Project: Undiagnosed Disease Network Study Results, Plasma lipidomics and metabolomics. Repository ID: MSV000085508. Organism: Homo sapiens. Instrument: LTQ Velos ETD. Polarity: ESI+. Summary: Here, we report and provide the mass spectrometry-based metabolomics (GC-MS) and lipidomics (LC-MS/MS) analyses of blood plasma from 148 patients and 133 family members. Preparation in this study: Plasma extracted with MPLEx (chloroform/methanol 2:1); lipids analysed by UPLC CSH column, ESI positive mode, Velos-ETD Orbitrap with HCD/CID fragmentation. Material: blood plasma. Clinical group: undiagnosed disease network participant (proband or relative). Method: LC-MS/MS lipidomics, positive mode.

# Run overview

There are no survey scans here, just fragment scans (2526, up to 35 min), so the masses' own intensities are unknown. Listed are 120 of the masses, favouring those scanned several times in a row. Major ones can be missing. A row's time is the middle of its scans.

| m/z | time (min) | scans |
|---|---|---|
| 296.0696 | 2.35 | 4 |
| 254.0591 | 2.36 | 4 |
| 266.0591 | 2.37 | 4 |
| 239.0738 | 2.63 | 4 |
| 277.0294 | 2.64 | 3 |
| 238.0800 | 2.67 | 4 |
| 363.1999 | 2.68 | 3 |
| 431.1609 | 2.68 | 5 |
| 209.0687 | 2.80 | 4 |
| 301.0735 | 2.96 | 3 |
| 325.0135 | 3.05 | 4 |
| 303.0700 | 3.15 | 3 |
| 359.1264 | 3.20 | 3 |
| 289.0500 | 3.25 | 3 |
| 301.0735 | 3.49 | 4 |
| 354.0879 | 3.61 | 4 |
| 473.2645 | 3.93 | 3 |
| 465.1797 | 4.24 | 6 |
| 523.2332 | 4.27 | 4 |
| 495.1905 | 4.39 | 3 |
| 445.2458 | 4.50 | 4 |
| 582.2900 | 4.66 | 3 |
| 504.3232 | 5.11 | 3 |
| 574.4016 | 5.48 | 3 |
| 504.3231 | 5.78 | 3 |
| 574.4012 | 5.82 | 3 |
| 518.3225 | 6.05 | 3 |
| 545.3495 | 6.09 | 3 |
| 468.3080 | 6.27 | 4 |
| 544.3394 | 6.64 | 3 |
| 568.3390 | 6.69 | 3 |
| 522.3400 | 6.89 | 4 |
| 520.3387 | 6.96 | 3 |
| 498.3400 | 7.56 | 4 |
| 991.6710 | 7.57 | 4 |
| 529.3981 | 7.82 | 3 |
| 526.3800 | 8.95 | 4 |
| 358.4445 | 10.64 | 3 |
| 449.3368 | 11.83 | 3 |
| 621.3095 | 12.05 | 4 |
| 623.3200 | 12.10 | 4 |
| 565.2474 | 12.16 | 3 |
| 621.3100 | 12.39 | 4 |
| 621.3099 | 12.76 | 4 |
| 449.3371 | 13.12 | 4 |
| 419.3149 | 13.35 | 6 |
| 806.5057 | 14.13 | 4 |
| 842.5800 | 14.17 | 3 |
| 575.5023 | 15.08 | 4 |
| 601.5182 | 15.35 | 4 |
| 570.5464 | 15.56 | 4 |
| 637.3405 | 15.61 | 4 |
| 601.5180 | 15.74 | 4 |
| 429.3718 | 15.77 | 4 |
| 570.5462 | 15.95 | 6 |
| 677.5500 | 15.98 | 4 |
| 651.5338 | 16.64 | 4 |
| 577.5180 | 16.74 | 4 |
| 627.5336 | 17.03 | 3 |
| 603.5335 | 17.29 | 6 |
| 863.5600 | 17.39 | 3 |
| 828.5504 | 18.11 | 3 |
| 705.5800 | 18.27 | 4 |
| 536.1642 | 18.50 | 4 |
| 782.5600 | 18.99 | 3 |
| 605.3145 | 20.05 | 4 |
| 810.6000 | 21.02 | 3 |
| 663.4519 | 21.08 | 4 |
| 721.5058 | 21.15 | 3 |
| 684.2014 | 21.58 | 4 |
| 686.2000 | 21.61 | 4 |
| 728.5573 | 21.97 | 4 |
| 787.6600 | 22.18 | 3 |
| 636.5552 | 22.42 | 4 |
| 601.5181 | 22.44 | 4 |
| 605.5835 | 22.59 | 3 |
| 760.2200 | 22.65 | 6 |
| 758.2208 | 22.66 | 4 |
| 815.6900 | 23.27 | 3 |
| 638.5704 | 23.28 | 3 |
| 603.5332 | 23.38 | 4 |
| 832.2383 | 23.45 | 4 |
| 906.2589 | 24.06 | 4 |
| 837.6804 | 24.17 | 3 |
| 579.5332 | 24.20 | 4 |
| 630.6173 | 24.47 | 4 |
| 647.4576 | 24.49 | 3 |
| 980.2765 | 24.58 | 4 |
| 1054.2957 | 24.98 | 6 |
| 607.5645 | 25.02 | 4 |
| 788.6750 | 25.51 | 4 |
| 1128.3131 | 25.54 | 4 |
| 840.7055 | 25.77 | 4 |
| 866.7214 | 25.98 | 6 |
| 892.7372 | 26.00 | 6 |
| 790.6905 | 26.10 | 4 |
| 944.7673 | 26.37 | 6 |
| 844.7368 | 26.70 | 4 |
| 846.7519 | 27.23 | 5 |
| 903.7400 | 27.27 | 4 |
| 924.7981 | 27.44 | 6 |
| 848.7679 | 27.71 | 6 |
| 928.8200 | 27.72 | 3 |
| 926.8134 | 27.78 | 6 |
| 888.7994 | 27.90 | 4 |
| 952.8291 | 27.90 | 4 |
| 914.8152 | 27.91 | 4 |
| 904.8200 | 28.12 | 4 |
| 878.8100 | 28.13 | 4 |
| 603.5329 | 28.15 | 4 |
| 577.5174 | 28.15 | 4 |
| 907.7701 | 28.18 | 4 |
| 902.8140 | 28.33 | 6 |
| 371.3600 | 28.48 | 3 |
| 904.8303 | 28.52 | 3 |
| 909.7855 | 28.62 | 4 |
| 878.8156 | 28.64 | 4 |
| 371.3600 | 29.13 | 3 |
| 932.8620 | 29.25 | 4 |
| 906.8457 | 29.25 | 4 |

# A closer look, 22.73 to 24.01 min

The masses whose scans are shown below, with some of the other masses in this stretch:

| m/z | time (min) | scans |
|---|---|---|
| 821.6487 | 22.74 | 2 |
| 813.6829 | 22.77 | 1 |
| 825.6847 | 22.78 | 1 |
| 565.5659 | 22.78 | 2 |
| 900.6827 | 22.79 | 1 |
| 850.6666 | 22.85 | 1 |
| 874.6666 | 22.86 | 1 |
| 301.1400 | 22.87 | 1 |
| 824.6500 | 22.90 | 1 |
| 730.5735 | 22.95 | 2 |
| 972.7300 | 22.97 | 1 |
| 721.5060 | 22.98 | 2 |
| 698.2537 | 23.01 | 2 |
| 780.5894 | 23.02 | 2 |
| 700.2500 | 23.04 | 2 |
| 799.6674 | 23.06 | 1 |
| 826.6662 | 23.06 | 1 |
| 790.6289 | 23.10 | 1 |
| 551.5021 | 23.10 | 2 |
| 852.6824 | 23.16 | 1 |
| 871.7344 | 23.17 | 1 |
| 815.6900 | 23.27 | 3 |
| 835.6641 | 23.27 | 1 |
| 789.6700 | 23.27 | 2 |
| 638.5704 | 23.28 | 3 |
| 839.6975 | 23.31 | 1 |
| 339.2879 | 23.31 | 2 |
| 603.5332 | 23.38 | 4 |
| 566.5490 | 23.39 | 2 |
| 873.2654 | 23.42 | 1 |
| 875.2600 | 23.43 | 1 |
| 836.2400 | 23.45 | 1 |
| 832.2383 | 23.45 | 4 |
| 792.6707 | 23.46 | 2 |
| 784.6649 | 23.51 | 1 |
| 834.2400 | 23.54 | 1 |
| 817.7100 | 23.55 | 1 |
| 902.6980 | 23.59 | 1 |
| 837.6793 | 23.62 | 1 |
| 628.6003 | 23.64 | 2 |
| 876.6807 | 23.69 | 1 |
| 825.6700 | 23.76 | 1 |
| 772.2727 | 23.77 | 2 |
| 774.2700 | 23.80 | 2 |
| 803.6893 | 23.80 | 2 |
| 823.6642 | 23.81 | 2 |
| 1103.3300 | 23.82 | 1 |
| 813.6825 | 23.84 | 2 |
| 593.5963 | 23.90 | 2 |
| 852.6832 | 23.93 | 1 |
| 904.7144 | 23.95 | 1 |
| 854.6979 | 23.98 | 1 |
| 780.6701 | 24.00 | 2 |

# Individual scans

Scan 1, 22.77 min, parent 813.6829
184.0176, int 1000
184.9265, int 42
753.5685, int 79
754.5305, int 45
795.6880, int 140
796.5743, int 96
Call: Best ion formula, uncertain: C47H94N2O6P+. A better scan would help confirm this.

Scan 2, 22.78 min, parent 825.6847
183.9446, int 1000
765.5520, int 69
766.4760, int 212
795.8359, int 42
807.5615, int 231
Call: Best ion formula, uncertain: C48H94N2O6P+. A better scan would help confirm this. Much of the strong signal is not assigned to this ion.

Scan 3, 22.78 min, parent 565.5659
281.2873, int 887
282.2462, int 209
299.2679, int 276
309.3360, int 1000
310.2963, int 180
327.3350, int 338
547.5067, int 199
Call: Composition C36H73N2O2+; not identified further. A better scan would help confirm this.

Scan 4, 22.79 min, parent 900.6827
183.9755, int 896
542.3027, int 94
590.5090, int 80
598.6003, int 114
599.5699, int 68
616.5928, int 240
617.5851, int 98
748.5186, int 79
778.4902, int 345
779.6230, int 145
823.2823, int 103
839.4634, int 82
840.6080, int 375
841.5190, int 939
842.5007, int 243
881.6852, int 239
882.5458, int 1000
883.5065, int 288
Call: Best ion formula, uncertain: C54H95NO7P+. A better scan would help confirm this.

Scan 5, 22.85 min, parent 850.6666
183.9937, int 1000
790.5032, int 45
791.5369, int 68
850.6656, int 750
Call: Probably PC O-42:5, C50H92NO7P, as [M+H]+. A better scan would help confirm this.

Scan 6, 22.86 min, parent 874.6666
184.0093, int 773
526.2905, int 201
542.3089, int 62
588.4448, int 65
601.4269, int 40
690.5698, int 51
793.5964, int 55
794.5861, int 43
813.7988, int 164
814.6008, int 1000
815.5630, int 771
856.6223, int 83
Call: Best ion formula, uncertain: C52H93NO7P+. A better scan would help confirm this. Much of the strong signal is not assigned to this ion.

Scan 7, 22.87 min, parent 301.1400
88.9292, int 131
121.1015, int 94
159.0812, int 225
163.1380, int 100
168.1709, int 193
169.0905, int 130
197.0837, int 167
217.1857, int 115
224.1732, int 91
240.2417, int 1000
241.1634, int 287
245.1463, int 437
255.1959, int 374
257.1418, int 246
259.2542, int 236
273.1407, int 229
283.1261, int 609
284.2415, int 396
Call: Composition C16H22NaO4+; not identified further. This ion alone may not settle the call.

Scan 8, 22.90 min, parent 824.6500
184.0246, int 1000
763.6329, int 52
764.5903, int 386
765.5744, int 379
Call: Best ion formula, uncertain: C48H91NO7P+. A better scan would help confirm this.

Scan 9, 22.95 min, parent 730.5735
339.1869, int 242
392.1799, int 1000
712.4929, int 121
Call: Best ion formula, uncertain: C41H81NO7P+. A better scan would help confirm this.

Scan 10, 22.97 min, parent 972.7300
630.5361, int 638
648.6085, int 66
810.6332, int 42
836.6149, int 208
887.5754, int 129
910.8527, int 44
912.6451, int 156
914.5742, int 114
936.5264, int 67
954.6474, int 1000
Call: Best ion formula, uncertain: C54H102NO13+. A better scan would help confirm this.

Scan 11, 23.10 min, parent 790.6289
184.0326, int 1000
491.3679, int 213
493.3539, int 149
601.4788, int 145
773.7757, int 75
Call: Best ion formula, uncertain: C44H89NO8P+.

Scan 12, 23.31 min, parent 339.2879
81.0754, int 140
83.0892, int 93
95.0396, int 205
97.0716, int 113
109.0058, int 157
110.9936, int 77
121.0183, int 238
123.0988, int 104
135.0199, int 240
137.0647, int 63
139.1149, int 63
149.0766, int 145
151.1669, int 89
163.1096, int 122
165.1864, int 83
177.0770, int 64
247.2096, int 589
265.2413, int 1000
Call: Composition C21H39O3+; not identified further. A better scan would help confirm this. Much of the strong signal is not assigned to this ion.

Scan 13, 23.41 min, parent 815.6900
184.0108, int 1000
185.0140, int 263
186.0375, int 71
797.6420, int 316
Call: Best ion formula, uncertain: C47H94N2O6P+. The selected precursor is its M+2 isotope peak.

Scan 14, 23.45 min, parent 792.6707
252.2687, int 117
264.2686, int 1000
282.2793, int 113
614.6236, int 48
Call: Probably HexCer 42:2;O2, C48H91NO8, as [M+H-H2O]+.
Annotated peaks:
614.6236 C42H80NO+
282.2793 C18H36NO+
264.2686 C18H34N+
252.2687 C17H34N+

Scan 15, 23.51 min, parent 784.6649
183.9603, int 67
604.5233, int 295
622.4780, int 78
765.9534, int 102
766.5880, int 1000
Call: Composition C46H90NO8+; not identified further. A better scan would help confirm this. Much of the strong signal is not assigned to this ion.

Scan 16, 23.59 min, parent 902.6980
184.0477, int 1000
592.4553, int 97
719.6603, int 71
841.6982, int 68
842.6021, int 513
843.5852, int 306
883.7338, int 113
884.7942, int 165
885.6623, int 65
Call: Best ion formula, uncertain: C54H97NO7P+. A better scan would help confirm this.

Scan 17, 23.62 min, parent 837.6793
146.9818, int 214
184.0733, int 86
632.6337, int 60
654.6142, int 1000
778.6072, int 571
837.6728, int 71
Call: Probably SM 42:1;O2, C47H95N2O6P, as [M+Na]+.
Annotated peaks:
837.6728 C47H95N2NaO6P+ (precursor)
778.6072 C44H86NNaO6P+
654.6142 C42H81NNaO2+
146.9818 C2H5NaO4P+

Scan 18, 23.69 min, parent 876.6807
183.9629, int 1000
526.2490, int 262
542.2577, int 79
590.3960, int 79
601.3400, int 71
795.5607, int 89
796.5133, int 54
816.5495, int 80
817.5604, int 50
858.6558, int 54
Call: Best ion formula, uncertain: C52H95NO7P+. A better scan would help confirm this.

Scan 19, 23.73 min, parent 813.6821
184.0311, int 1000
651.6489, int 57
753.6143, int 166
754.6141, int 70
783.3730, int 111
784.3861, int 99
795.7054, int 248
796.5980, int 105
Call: Likely formula C47H93N2O6P ([M+H]+, ion C47H94N2O6P+). A better scan would help confirm this.
Annotated peaks:
753.6143 C45H86O6P+

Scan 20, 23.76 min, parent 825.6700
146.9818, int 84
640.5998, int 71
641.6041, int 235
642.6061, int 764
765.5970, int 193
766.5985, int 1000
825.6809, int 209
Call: Tentatively the lipid SM 41:1;O2 (C46H93N2O6P, [M+Na]+). The selected precursor is its M+2 isotope peak.

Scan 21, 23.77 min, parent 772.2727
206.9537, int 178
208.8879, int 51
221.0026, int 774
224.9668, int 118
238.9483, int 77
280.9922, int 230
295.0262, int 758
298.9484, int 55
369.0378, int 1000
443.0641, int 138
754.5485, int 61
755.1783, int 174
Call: Reads as siloxane background ion. A better scan would help confirm this.

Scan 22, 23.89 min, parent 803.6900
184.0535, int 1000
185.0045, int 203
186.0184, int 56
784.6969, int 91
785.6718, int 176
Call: Best ion formula, uncertain: C46H94N2O6P+. The selected precursor is its M+2 isotope peak.

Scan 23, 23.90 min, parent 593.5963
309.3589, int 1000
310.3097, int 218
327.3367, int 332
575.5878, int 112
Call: Composition C38H77N2O2+; not identified further. Much of the strong signal is not assigned to this ion.

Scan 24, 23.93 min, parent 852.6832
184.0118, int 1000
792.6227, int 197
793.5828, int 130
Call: Best ion formula, uncertain: C50H95NO7P+. A better scan would help confirm this.

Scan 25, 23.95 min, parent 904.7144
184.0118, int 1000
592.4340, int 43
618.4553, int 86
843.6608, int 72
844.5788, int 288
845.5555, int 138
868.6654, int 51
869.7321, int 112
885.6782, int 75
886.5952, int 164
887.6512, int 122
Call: Best ion formula, uncertain: C54H99NO7P+. A better scan would help confirm this.

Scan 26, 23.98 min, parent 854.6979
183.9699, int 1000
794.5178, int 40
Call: Best ion formula, uncertain: C50H97NO7P+. A better scan would help confirm this. Much of the strong signal is not assigned to this ion.

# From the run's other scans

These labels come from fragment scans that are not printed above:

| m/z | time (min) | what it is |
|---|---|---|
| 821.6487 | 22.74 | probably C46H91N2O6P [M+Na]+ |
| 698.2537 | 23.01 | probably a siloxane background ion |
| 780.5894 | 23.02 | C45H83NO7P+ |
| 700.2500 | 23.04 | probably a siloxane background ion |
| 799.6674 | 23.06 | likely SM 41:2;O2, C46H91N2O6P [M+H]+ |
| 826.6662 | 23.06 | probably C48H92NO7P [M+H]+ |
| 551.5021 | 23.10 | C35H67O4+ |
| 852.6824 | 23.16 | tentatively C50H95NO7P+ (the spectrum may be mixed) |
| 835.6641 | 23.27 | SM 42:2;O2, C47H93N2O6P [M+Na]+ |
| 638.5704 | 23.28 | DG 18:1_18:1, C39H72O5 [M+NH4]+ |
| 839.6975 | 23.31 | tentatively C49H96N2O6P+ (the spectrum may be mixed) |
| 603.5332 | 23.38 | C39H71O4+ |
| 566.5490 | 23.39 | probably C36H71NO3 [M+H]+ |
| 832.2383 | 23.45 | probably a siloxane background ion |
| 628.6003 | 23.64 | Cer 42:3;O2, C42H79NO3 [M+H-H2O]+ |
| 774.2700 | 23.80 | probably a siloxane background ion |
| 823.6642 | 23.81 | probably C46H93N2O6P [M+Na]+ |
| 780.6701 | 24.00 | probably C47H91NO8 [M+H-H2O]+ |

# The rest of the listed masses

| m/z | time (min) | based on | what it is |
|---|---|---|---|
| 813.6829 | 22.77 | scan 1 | tentatively C47H94N2O6P+ |
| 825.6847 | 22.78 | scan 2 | tentatively C48H94N2O6P+ (the spectrum may be mixed) |
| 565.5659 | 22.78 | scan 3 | probably C36H73N2O2+ |
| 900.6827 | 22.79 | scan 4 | tentatively C54H95NO7P+ |
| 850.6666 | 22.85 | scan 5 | likely PC O-42:5, C50H92NO7P [M+H]+ |
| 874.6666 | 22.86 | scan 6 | tentatively C52H93NO7P+ (the spectrum may be mixed) |
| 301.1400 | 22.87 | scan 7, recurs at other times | probably C16H22NaO4+ (perhaps background, or a peak's tail) |
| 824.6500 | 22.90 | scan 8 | tentatively C48H91NO7P+ |
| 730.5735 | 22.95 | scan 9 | tentatively C41H81NO7P+ |
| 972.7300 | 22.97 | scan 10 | tentatively C54H102NO13+ |
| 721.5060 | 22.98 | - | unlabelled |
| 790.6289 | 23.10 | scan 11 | tentatively C44H89NO8P+ |
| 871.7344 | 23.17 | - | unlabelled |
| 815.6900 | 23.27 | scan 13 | perhaps an isotope peak of C47H94N2O6P+ |
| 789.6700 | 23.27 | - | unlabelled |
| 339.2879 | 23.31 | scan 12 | probably C21H39O3+ (the spectrum may be mixed) |
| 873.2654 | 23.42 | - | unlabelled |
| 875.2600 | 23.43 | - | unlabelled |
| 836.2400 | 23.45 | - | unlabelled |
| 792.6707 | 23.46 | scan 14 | likely HexCer 42:2;O2, C48H91NO8 [M+H-H2O]+ |
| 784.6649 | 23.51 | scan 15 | probably C46H90NO8+ (the spectrum may be mixed) |
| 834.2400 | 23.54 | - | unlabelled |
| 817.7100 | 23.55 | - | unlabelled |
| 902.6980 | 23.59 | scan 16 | tentatively C54H97NO7P+ |
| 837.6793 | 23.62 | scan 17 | likely SM 42:1;O2, C47H95N2O6P [M+Na]+ |
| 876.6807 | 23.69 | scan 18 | tentatively C52H95NO7P+ |
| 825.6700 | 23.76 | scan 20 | perhaps an isotope peak of C46H93N2NaO6P+ |
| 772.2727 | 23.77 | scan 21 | probably a siloxane background ion |
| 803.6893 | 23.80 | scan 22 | perhaps an isotope peak of C46H94N2O6P+ |
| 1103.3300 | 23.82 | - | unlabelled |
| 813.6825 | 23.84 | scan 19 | probably C47H93N2O6P [M+H]+ |
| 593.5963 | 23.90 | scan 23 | probably C38H77N2O2+ (the spectrum may be mixed) |
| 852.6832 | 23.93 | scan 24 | tentatively C50H95NO7P+ |
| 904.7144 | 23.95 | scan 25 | tentatively C54H99NO7P+ |
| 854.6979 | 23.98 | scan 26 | tentatively C50H97NO7P+ (the spectrum may be mixed) |